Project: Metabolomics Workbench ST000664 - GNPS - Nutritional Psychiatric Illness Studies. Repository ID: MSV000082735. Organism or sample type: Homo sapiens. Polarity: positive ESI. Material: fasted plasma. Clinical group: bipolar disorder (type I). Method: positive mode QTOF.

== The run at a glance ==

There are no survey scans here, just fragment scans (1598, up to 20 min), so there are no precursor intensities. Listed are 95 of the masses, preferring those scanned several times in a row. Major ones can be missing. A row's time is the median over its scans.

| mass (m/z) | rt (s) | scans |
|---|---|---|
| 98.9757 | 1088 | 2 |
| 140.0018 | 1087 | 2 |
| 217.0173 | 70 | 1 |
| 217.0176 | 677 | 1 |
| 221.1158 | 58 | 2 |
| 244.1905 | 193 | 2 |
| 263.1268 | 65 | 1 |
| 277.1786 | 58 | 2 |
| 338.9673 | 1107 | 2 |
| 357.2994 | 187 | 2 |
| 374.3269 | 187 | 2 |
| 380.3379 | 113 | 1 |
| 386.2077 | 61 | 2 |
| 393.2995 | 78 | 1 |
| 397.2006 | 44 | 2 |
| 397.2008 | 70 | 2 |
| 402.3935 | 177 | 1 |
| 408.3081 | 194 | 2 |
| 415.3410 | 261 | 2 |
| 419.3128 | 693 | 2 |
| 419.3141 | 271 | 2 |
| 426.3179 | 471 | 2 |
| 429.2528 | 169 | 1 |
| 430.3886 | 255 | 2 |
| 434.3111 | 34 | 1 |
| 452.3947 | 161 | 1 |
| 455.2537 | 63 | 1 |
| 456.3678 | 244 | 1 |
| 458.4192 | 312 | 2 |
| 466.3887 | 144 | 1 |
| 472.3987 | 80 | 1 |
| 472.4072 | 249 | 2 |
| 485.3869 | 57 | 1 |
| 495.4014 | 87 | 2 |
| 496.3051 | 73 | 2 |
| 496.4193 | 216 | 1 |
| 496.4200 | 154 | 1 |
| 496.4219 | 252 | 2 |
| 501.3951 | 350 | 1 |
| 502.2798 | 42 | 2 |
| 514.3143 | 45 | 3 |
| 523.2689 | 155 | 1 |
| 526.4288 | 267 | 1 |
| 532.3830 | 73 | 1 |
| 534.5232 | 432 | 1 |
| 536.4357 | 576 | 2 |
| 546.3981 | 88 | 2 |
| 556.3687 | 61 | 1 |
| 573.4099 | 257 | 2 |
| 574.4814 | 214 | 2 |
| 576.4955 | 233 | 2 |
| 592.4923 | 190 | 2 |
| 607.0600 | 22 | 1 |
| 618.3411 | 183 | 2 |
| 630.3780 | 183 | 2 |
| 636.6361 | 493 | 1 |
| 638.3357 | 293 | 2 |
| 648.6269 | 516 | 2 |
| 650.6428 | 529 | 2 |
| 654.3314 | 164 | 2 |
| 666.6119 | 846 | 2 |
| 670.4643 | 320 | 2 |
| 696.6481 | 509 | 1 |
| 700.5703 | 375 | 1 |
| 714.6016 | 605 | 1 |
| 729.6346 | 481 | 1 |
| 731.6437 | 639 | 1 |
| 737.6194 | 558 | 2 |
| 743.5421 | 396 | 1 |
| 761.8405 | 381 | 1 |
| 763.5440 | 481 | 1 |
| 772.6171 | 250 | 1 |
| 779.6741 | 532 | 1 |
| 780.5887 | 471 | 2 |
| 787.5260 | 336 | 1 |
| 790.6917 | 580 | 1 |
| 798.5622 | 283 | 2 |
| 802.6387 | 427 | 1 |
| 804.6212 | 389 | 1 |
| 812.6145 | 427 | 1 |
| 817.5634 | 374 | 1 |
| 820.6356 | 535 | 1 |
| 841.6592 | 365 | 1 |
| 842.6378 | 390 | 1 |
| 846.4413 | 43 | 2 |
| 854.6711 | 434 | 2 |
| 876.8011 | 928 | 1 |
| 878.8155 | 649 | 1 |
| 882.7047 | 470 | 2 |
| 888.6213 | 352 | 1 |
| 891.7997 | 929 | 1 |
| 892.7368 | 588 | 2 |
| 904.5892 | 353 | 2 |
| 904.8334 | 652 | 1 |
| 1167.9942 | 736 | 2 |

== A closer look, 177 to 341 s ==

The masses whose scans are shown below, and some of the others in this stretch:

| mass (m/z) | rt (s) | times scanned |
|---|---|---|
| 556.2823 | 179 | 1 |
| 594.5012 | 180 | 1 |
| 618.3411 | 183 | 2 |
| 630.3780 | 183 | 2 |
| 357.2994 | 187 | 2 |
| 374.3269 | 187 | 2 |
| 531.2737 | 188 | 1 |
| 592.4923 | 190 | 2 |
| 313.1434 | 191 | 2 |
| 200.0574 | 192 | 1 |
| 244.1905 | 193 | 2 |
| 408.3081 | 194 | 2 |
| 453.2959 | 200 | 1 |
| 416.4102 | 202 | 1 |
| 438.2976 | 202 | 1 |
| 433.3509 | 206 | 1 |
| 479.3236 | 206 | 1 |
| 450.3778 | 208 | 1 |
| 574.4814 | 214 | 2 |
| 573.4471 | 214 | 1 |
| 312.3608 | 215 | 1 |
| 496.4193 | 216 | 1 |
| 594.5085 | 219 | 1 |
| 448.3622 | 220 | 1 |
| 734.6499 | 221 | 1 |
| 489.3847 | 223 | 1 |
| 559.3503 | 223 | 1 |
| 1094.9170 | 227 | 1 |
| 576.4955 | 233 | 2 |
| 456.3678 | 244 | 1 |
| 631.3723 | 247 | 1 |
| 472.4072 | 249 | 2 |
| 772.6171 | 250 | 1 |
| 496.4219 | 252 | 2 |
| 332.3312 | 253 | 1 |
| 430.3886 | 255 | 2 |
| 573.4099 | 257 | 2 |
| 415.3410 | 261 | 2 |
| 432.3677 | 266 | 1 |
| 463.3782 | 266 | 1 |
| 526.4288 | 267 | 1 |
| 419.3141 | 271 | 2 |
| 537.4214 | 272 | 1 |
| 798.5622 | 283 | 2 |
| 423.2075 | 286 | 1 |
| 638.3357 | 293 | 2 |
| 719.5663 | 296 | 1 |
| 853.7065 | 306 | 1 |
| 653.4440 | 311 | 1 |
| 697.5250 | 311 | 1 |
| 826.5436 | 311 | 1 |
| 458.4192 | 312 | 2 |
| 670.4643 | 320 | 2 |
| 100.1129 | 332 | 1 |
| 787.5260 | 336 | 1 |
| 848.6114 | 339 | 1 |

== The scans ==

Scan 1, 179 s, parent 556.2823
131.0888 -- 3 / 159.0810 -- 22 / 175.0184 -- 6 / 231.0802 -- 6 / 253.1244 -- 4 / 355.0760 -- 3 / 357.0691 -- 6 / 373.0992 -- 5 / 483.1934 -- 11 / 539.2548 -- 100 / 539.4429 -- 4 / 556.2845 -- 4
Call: Formula candidates: C30H42N3O5S+, score 0.23. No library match.

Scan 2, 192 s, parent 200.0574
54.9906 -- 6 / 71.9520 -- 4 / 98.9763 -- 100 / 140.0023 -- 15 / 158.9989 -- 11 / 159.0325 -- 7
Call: Likely calcium adduct ion: CaC7H14NO3+.

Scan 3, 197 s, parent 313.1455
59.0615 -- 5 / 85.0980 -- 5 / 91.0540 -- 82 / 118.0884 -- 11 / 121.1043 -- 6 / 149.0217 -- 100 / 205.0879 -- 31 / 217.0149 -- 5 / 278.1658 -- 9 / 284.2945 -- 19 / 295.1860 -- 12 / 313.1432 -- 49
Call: Fragments with one fitting formula: 91.0540 C7H7+, 59.0615 C2H7N2+. Formula: undetermined. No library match.

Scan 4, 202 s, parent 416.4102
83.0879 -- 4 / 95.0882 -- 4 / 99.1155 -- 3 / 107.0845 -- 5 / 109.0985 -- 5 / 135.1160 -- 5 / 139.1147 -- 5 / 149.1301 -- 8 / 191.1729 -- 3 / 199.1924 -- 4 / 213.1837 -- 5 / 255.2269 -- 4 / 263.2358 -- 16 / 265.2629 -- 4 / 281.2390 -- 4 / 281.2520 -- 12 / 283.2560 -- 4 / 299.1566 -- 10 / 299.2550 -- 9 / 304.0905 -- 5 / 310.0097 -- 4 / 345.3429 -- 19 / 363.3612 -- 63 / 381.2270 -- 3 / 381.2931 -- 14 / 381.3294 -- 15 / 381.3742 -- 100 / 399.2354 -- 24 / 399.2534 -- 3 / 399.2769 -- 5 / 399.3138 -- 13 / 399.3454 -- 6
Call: Tentative composition C25H54NO3+.
Assigned peaks:
363.3612 = C25H47O+
381.3742 = C25H49O2+
Possible structures for C25H50O3 [M+NH4]+ (probability):
2-hydroxypropyl docosanoate, CCCCCCCCCCCCCCCCCCCCCC(=O)OCC(C)O: 0.16
methyl 24-hydroxytetracosanoate, COC(=O)CCCCCCCCCCCCCCCCCCCCCCCO: 0.03
13-hydroxypentacosanoic acid, CCCCCCCCCCCCC(O)CCCCCCCCCCCC(=O)O (in silico): 0.03
none of these: 0.78

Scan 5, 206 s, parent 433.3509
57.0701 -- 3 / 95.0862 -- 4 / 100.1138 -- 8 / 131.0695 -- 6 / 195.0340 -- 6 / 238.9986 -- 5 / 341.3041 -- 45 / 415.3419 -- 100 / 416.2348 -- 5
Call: Composition C24H49O6+; not identified further. This ion alone may not settle the call.
Assigned peaks:
95.0862 = C7H11+
131.0695 = C6H11O3+
341.3041 = C21H41O3+
415.3419 = C24H47O5+

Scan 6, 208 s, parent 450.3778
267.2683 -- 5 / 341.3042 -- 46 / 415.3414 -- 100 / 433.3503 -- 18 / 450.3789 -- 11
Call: [M+NH4]+ of C24H48O6; a weak lead is 3-(2,3-Dihydroxypropoxy)-2-hydroxypropyl stearate, CCCCCCCCCCCCCCCCCC(=O)OCC(O)COCC(O)CO or something close to it. Class: Glycerolipids.
Assigned peaks:
341.3042 = C21H41O3+
415.3414 = C24H47O5+
433.3503 = C24H49O6+
450.3789 = C24H52NO6+ (precursor)

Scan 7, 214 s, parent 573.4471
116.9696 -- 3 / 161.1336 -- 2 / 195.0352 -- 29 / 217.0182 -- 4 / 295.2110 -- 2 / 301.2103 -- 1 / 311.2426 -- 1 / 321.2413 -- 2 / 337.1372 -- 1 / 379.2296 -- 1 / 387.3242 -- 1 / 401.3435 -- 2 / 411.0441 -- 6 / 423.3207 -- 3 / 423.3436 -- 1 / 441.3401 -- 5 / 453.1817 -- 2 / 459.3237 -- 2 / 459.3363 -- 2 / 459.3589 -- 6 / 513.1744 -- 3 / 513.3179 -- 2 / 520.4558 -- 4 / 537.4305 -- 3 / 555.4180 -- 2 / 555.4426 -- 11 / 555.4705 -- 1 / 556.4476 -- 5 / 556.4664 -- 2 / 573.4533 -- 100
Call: Precursor loses 2 H2O to 537.4305. Fragments with one fitting formula: 161.1336 C12H17+. Formula: undetermined. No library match.

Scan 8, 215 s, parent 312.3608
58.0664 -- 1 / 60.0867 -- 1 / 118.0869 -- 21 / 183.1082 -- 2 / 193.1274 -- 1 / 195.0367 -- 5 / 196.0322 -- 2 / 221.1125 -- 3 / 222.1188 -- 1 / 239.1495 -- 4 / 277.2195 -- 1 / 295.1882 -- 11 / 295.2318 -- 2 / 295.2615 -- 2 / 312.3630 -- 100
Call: Tentative composition C21H46N+.

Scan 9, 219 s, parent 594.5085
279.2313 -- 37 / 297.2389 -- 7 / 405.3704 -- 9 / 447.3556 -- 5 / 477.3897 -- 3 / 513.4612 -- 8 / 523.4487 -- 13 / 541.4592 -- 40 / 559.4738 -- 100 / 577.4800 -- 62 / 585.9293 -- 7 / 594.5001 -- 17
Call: C36H68NO5+; most likely C36H64O5 as [M+NH4]+. No structure assigned.
Assigned peaks:
279.2313 = C18H31O2+
523.4487 = C36H59O2+
541.4592 = C36H61O3+
559.4738 = C36H63O4+
577.4800 = C36H65O5+

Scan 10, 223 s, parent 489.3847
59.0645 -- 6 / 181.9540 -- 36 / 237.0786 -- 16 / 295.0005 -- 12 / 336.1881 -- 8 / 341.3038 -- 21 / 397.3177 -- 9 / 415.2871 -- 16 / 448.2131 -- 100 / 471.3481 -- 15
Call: Tentative composition C26H53N2O6+. This ion alone may not settle the call.

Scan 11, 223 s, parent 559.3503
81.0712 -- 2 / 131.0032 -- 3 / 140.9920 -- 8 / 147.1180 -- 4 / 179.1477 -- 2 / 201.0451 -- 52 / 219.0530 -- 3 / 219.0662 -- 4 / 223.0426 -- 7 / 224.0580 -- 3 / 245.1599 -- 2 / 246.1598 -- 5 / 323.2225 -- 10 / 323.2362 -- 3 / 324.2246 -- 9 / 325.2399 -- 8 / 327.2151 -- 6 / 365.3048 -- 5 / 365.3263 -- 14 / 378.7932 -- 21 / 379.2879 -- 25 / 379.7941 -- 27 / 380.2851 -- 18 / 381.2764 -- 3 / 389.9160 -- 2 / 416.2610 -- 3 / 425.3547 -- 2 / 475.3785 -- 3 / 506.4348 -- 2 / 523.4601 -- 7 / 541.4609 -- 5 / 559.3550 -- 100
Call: Precursor loses C6H12O6 to 379.2879. Fragments with one fitting formula: 147.1180 C11H15+. Formula: undetermined. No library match.

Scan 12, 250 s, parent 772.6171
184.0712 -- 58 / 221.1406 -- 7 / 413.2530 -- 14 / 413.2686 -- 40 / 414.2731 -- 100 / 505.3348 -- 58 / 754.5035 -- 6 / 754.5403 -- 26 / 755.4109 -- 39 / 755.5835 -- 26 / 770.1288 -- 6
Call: Tentative composition C44H87NO7P+.

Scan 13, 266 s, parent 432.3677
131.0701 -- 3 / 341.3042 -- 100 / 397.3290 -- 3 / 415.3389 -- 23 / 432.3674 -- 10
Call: C24H50NO5+; most likely C24H46O5 as [M+NH4]+. No structure assigned.
Assigned peaks:
341.3042 = C21H41O3+
432.3674 = C24H50NO5+ (precursor)

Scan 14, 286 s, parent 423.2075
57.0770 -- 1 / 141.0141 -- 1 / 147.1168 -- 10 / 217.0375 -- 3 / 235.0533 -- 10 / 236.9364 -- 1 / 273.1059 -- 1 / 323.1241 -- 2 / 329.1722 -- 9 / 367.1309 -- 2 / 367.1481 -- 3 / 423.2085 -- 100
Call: Precursor loses C4H8 to 367.1481. Fragments with one fitting formula: 147.1168 C11H15+. Formula: undetermined. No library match.

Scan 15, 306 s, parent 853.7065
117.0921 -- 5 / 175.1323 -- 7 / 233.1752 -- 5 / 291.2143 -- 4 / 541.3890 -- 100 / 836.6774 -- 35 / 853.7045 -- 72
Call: Tentative composition C58H93O4+. This ion alone may not settle the call.

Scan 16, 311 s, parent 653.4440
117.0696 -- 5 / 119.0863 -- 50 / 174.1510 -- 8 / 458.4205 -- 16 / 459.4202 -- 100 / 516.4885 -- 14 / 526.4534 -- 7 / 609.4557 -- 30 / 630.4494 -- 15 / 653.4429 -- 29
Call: Precursor loses CO2 to 609.4557. Fragments with one fitting formula: 119.0863 C9H11+, 117.0696 C9H9+. Formula: undetermined. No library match.

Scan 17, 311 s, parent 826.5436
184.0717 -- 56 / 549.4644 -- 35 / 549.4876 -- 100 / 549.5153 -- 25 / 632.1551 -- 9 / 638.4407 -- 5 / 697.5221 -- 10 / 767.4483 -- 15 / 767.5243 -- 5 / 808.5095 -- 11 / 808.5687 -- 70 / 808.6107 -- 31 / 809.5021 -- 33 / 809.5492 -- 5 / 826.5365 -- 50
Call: Tentative composition C41H81NO13P+.

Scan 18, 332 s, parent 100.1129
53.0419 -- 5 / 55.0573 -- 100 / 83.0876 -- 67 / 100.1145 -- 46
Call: Composition C6H14N+; not identified further.

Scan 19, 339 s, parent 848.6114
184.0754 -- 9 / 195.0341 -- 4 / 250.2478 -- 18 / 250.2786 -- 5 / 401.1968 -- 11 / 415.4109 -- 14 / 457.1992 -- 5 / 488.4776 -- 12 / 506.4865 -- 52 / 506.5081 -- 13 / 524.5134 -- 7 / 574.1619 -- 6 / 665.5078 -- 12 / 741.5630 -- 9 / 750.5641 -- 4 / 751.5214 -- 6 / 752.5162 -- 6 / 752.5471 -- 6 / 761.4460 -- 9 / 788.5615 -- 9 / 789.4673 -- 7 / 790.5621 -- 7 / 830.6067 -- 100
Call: Likely the lipid Hex2Cer 33:1;O2 (C45H85NO13, [M+H]+).
Assigned peaks:
184.0754 = C12H10NO+
401.1968 = C23H29O6+
751.5214 = C39H75O13+
752.5162 = C38H74NO13+
830.6067 = C45H84NO12+

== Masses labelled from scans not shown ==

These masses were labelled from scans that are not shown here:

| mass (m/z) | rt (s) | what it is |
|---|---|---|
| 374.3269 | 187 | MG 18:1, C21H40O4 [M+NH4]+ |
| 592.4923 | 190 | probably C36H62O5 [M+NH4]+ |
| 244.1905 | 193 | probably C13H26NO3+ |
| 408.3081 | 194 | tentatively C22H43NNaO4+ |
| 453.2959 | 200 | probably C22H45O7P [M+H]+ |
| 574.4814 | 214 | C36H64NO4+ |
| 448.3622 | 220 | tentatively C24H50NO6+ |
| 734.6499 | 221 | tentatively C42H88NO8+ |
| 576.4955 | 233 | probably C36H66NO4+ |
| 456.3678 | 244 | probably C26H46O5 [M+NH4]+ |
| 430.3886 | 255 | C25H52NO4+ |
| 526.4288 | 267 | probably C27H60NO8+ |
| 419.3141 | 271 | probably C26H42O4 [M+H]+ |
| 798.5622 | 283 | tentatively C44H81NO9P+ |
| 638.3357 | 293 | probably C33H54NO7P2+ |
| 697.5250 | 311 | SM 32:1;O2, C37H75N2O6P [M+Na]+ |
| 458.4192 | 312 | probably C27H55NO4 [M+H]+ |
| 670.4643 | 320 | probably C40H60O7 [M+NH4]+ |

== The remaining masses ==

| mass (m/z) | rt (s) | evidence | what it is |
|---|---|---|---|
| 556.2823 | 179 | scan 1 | no label |
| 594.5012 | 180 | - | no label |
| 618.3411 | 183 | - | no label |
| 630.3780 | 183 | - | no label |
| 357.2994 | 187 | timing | probably [M+H]+ of the molecule that gives 374.3269 (MG 18:1) |
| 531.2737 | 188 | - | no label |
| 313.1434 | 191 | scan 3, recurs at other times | no label (perhaps background, or a peak's tail) |
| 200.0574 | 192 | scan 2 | probably a calcium adduct ion |
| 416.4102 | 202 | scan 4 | tentatively C25H54NO3+ |
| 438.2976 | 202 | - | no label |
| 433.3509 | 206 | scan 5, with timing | probably [M+H]+ of the molecule that gives 450.3778 (C24H48O6), usually a lab contaminant |
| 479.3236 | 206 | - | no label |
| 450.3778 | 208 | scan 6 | tentatively 3-(2,3-Dihydroxypropoxy)-2-hydroxypropyl stearate or an isomer, C24H48O6 [M+NH4]+, usually a lab contaminant |
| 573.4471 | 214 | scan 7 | no label |
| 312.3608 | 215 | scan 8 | tentatively C21H46N+ |
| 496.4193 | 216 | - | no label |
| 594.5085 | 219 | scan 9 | probably C36H64O5 [M+NH4]+ |
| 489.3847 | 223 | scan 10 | tentatively C26H53N2O6+ |
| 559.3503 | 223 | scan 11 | no label |
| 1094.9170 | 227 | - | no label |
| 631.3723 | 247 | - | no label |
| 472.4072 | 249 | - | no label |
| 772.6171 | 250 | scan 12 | tentatively C44H87NO7P+ |
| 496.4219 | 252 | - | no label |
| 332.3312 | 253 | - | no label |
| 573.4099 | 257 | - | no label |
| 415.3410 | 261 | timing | probably [M+H]+ of the molecule that gives 432.3677 (C24H46O5) |
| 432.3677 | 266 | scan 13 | probably C24H46O5 [M+NH4]+ |
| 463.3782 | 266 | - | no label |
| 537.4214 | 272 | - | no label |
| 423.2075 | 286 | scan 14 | no label |
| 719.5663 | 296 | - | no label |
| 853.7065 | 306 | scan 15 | tentatively C58H93O4+ |
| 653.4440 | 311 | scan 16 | no label |
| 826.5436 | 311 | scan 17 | tentatively C41H81NO13P+ |
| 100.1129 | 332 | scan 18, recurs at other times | probably C6H14N+ (perhaps background, or a peak's tail) |
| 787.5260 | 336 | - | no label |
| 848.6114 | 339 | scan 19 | likely Hex2Cer 33:1;O2, C45H85NO13 [M+H]+ |

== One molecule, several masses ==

- At 187 s, 2 masses probably come from one molecule, MG 18:1 (C21H40O4): 374.3269 [M+NH4]+ and 357.2994 [M+H]+.
- At 208 s, 2 masses probably come from one molecule, tentatively 3-(2,3-Dihydroxypropoxy)-2-hydroxypropyl stearate or an isomer (C24H48O6), usually a lab contaminant: 450.3778 [M+NH4]+ and 433.3509 [M+H]+.
- At 266 s, 2 masses probably come from one molecule, C24H46O5: 432.3677 [M+NH4]+ and 415.3410 [M+H]+.